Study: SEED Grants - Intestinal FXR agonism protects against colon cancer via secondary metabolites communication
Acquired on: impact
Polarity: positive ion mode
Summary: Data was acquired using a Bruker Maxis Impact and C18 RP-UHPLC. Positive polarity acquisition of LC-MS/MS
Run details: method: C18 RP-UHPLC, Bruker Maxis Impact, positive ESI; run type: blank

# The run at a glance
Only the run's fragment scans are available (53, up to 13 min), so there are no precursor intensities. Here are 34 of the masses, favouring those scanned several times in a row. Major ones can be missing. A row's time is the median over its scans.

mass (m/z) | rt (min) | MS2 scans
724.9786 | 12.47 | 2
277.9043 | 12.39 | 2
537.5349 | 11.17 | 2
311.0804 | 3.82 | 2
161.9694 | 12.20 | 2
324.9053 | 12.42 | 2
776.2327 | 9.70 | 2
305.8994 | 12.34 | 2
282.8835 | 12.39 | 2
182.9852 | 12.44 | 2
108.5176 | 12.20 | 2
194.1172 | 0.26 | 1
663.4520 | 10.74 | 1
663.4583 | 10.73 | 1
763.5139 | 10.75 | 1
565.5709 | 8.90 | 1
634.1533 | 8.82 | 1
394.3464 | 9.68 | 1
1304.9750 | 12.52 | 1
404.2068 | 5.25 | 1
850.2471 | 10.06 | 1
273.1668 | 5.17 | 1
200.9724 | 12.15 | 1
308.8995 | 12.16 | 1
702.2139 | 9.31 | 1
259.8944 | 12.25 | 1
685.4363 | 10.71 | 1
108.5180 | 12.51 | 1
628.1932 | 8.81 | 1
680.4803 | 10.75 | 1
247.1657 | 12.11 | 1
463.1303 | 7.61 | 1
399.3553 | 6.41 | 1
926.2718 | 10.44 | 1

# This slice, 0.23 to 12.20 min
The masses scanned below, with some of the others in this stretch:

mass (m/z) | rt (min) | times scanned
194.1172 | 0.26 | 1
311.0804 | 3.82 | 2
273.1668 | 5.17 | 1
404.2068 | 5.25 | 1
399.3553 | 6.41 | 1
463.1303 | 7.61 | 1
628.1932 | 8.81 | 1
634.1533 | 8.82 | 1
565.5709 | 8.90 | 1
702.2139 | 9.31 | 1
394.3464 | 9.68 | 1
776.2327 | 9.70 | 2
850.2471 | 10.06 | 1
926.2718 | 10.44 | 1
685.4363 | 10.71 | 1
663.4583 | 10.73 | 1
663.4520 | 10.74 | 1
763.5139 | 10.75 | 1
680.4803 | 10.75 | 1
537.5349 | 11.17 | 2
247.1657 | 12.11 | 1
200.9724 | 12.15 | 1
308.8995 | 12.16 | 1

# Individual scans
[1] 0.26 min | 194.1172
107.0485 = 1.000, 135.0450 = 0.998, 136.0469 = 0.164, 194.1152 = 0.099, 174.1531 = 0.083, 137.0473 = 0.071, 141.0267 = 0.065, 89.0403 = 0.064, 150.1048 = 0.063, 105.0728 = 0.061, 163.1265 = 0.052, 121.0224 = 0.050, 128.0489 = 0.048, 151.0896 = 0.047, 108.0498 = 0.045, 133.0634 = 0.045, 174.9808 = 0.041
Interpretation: Ion formula probably C11H16NO2+. A better scan would help confirm this.

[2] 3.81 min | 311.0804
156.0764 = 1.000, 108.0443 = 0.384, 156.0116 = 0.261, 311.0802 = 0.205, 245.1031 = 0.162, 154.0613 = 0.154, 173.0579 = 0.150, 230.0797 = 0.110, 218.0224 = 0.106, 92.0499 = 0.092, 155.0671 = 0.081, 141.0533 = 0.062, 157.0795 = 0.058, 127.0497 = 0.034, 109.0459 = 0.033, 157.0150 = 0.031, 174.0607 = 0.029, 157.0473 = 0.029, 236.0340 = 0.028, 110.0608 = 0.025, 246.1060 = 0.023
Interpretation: [M+H]+ of C12H14N4O4S, probably Sulfadimethoxine, COc1cc(NS(=O)(=O)c2ccc(N)cc2)nc(OC)n1. Likely class: Benzene and substituted derivatives.
Assigned peaks: 311.0802 = precursor | 245.1031 = C12H13N4O2+ loss of H2O2S | 230.0797 = C11H10N4O2+• | 218.0224 = C6H8N3O4S+ from *S(=O)(=O)Nc1cc(OC)nc(OC)n1 | 173.0579 = C9H7N3O+• | 156.0764 = C6H10N3O2+ from *Nc1cc(OC)nc(OC)n1 | 156.0116 = C6H6NO2S+ from *S(=O)(=O)c1ccc(N)cc1 | 154.0613 = C6H8N3O2+ from *Nc1cc(OC)nc(OC)n1 | 108.0443 = C6H6NO+ | 92.0499 = C6H6N+ from *c1ccc(N)cc1
Structure candidates for C12H14N4O4S [M+H]+, most likely first: 78% Sulfadimethoxine, COc1cc(NS(=O)(=O)c2ccc(N)cc2)nc(OC)n1 | 9% sulphamoprine, COc1cc(OC)nc(NS(=O)(=O)c2ccc(N)cc2)n1 | 5% Sulfadoxine, COc1ncnc(NS(=O)(=O)c2ccc(N)cc2)c1OC | 8% not listed

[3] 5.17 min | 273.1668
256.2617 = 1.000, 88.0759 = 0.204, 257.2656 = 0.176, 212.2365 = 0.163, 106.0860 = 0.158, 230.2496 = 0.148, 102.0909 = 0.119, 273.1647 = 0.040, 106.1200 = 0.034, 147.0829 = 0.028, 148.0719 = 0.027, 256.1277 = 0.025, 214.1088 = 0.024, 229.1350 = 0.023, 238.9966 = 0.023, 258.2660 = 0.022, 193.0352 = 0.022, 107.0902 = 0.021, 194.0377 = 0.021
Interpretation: Unassigned.

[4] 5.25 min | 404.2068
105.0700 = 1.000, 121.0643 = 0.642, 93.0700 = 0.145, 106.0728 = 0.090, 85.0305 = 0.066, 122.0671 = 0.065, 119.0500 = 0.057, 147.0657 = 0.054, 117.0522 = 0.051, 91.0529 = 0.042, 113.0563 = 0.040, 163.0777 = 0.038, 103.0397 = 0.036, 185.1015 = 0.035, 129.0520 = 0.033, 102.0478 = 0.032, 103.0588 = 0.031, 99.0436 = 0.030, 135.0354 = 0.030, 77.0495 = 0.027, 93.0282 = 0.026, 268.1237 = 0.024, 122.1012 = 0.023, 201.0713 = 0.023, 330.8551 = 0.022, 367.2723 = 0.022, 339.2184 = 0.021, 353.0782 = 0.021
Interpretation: Ion formula probably C22H30NO6+. This ion alone may not settle the call.
Assigned peaks: 147.0657 = C6H11O4+ | 121.0643 = C8H9O+ | 105.0700 = C8H9+ | 93.0700 = C7H9+

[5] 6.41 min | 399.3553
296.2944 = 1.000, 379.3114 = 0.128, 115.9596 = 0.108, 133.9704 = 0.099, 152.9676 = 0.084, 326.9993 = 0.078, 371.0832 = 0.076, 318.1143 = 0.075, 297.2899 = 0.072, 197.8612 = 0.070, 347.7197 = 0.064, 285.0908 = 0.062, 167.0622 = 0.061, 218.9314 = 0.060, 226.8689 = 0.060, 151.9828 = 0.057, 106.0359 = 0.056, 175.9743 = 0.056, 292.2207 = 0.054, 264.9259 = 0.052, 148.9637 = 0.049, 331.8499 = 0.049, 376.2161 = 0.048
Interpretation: [M+H]+ of C23H46N2O3; probably pendecamaine, CCCCCCCCCCCCCCCC(=O)NCCC[N+](C)(C)CC(=O)[O-] or a near isomer. A better scan would help confirm this.
Assigned peaks: 297.2899 = C18H37N2O+ | 296.2944 = C19H38NO+

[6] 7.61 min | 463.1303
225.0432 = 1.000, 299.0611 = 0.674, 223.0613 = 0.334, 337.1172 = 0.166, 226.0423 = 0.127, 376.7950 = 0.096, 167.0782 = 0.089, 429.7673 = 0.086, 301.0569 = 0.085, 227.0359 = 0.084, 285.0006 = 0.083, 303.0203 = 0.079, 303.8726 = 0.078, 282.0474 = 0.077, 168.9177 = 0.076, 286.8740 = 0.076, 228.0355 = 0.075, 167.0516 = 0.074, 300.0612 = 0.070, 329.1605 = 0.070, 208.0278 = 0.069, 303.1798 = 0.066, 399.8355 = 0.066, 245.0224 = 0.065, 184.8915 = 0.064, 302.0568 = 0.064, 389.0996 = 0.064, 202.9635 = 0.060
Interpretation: Reads as siloxane background ion.

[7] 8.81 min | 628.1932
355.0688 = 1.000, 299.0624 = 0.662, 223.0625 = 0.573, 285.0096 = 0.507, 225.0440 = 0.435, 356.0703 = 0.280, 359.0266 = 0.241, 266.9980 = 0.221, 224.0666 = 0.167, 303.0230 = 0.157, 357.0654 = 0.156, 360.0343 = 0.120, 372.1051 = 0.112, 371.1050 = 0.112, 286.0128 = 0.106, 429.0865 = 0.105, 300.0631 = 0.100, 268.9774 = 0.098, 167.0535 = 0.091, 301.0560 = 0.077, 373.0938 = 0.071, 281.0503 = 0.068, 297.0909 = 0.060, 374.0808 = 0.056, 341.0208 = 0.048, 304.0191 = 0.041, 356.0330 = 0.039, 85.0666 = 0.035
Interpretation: Reads as siloxane background ion.

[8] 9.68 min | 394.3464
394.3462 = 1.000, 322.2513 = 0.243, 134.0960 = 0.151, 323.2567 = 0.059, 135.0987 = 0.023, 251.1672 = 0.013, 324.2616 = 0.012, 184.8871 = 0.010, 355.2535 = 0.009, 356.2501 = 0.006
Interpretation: [M+H]+ of C28H43N; best candidate, uncertain: DODPA, CC(C)(C)CC(C)(C)c1ccc(Nc2ccc(C(C)(C)CC(C)(C)C)cc2)cc1. Likely class: Benzene and substituted derivatives.
Assigned peaks: 394.3462 = precursor | 322.2513 = C23H32N+ loss of C5H12 | 134.0960 = C9H12N+
Structure candidates for C28H43N [M+H]+, most likely first: 69% DODPA, CC(C)(C)CC(C)(C)c1ccc(Nc2ccc(C(C)(C)CC(C)(C)C)cc2)cc1 | 12% CCCCCC(C)(C)c1ccc(Nc2ccc(C(C)(C)CCCCC)cc2)cc1 | 4% CCC(C)(C)C(C)(C)c1ccc(Nc2ccc(C(C)(C)C(C)(C)CC)cc2)cc1 | 15% not listed

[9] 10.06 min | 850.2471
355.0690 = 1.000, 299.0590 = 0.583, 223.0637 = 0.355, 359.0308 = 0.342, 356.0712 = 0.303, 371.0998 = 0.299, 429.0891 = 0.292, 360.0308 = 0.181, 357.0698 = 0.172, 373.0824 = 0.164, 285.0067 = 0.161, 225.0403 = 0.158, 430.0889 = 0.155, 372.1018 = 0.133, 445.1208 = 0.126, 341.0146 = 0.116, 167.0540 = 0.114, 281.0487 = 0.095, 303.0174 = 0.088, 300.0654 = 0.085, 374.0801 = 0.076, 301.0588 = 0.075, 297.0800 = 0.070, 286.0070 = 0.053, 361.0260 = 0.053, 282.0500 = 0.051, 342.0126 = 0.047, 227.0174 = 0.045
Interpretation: Reads as siloxane background ion.

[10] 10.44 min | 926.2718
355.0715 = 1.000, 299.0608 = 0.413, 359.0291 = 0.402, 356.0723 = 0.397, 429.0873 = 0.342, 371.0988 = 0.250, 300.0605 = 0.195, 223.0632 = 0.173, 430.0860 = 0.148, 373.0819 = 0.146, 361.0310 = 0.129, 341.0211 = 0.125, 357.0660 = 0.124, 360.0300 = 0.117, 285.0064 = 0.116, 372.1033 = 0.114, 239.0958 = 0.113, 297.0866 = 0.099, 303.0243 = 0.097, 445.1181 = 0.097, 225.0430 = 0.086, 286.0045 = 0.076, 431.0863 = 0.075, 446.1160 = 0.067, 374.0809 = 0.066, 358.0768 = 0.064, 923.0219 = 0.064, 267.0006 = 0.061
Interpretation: Reads as siloxane background ion.

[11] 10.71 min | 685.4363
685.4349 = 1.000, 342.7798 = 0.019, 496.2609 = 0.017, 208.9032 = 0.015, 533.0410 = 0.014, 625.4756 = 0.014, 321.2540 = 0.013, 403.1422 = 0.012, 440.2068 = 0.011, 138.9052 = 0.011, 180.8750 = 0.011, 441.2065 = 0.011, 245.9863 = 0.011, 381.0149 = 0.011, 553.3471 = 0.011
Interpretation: Ion formula probably C42H63NaO4P+. A better scan would help confirm this.

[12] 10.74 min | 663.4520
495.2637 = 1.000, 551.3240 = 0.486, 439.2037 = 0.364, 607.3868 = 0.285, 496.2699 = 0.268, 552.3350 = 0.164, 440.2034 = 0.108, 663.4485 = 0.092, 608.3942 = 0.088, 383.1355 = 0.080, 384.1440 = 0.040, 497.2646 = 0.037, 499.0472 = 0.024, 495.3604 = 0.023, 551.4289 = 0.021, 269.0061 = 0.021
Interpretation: Level 2: Tris(2,4-di-tert-butylphenyl)phosphate | C42H63O4P | [M+H]+ | CC(C)(C)c1ccc(OP(=O)(Oc2ccc(C(C)(C)C)cc2C(C)(C)C)Oc2ccc(C(C)(C)C)cc2C(C)(C)C)c(C(C)(C)C)c1. (Organic acids and derivatives > Organic phosphoric acids and derivatives).
Assigned peaks: 663.4485 = precursor | 552.3350 = C34H49O4P+• | 495.2637 = C30H40O4P+ | 439.2037 = C26H32O4P+

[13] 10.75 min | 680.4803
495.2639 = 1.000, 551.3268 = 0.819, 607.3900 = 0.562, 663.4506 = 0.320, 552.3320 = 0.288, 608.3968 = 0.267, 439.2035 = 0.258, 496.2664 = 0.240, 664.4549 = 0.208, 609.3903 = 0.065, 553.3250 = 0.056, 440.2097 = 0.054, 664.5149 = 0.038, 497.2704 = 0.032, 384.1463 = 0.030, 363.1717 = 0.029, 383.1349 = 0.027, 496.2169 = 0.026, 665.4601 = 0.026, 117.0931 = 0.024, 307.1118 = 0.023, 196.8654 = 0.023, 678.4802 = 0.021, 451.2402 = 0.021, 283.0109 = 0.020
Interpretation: Elutes with scan 12, and together they fit one molecule, C42H63O4P, as [M+H]+ there and [M+NH4]+ here. [M+NH4]+ of C42H63O4P, probably Tris(2,4-di-tert-butylphenyl)phosphate, CC(C)(C)c1ccc(OP(=O)(Oc2ccc(C(C)(C)C)cc2C(C)(C)C)Oc2ccc(C(C)(C)C)cc2C(C)(C)C)c(C(C)(C)C)c1. Likely class: Organic phosphoric acids and derivatives.
Assigned peaks: 663.4506 = C42H64O4P+ loss of NH3 | 608.3968 = C38H57O4P+• | 607.3900 = C38H56O4P+ loss of C4H11N | 551.3268 = C34H48O4P+ | 495.2639 = C30H40O4P+ | 439.2035 = C26H32O4P+
Structure candidates for C42H63O4P [M+NH4]+, most likely first: 80% Tris(2,4-di-tert-butylphenyl)phosphate, CC(C)(C)c1ccc(OP(=O)(Oc2ccc(C(C)(C)C)cc2C(C)(C)C)Oc2ccc(C(C)(C)C)cc2C(C)(C)C)c(C(C)(C)C)c1 | 20% not listed

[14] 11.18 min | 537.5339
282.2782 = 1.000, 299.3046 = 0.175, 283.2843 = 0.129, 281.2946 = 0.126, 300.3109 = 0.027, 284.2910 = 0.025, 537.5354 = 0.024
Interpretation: [M+H]+ of C34H68N2O2; a weak lead is N-[2-(hexadecanoylamino)ethyl]hexadecanamide, CCCCCCCCCCCCCCCC(=O)NCCNC(=O)CCCCCCCCCCCCCCC or something close to it. Likely class: Fatty Acyls.
Assigned peaks: 537.5354 = precursor | 299.3046 = C18H39N2O+ | 282.2782 = C18H36NO+ | 281.2946 = C18H37N2+

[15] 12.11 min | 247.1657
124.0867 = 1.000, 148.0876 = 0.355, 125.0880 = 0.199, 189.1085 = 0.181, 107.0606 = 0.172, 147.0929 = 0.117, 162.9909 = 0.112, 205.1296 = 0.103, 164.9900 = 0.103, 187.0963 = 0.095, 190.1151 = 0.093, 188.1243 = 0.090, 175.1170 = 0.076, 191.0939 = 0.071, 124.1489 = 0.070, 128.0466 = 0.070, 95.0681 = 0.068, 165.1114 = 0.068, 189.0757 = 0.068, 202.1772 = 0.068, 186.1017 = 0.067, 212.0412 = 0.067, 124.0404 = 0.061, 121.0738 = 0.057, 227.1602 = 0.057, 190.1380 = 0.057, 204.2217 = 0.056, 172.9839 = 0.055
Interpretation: Composition C12H19N6+; not identified further. A better scan would help confirm this.
Assigned peaks: 186.1017 = C11H12N3+ loss of CH7N3 | 148.0876 = C8H10N3+ loss of C4H9N3 | 124.0867 = C6H10N3+ | 107.0606 = C6H7N2+

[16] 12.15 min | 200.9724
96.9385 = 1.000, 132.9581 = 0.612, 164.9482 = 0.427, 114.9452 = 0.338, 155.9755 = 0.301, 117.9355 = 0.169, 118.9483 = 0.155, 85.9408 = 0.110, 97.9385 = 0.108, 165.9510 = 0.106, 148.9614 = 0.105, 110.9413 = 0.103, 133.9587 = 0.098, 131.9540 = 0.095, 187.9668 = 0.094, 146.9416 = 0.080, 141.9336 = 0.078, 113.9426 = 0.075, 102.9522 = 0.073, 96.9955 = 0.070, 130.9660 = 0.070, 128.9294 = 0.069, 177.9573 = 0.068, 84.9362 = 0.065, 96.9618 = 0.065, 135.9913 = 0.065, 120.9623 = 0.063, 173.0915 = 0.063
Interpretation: Reads as inorganic or metal-containing ion.

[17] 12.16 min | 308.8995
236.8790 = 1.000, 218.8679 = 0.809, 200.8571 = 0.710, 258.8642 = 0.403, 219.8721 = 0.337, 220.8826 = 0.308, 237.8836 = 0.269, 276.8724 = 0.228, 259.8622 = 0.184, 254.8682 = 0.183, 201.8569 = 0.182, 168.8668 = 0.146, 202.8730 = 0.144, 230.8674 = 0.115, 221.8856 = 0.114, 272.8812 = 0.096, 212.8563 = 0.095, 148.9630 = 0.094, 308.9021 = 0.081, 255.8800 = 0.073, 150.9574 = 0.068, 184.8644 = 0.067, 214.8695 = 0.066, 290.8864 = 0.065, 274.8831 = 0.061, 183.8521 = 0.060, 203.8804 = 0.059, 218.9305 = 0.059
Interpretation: Reads as inorganic or metal-containing ion.

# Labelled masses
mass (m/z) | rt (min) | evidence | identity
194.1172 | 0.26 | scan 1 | tentatively C11H16NO2+
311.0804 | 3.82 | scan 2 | likely Sulfadimethoxine, C12H14N4O4S [M+H]+, often an added standard
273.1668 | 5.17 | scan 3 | unlabelled
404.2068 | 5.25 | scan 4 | tentatively C22H30NO6+
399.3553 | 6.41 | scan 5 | likely pendecamaine or an isomer, C23H46N2O3 [M+H]+, usually a lab contaminant
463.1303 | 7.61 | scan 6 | probably a siloxane background ion
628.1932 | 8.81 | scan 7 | probably a siloxane background ion
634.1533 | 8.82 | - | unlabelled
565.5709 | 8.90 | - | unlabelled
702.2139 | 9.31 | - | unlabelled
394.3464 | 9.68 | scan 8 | tentatively DODPA, C28H43N [M+H]+, usually a lab contaminant
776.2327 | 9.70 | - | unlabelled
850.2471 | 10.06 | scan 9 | probably a siloxane background ion
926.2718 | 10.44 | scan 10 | probably a siloxane background ion
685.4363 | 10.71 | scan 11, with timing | probably [M+Na]+ of the molecule that gives 663.4520 (putatively Tris(2,4-di-tert-butylphenyl)phosphate), usually a lab contaminant
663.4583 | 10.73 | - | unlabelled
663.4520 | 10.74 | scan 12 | putatively Tris(2,4-di-tert-butylphenyl)phosphate, C42H63O4P [M+H]+, usually a lab contaminant
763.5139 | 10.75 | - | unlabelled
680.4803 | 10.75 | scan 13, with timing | probably [M+NH4]+ of the molecule that gives 663.4520 (putatively Tris(2,4-di-tert-butylphenyl)phosphate), usually a lab contaminant
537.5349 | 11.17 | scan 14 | tentatively N-[2-(hexadecanoylamino)ethyl]hexadecanamide or an isomer, C34H68N2O2 [M+H]+, usually a lab contaminant
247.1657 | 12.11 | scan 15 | probably C12H19N6+
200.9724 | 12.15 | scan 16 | probably an inorganic or metal-containing ion
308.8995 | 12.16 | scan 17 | probably an inorganic or metal-containing ion

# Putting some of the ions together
- At 10.74 min, 3 masses probably come from one molecule, putatively Tris(2,4-di-tert-butylphenyl)phosphate (C42H63O4P), usually a lab contaminant: 663.4520 [M+H]+, 685.4363 [M+Na]+ and 680.4803 [M+NH4]+.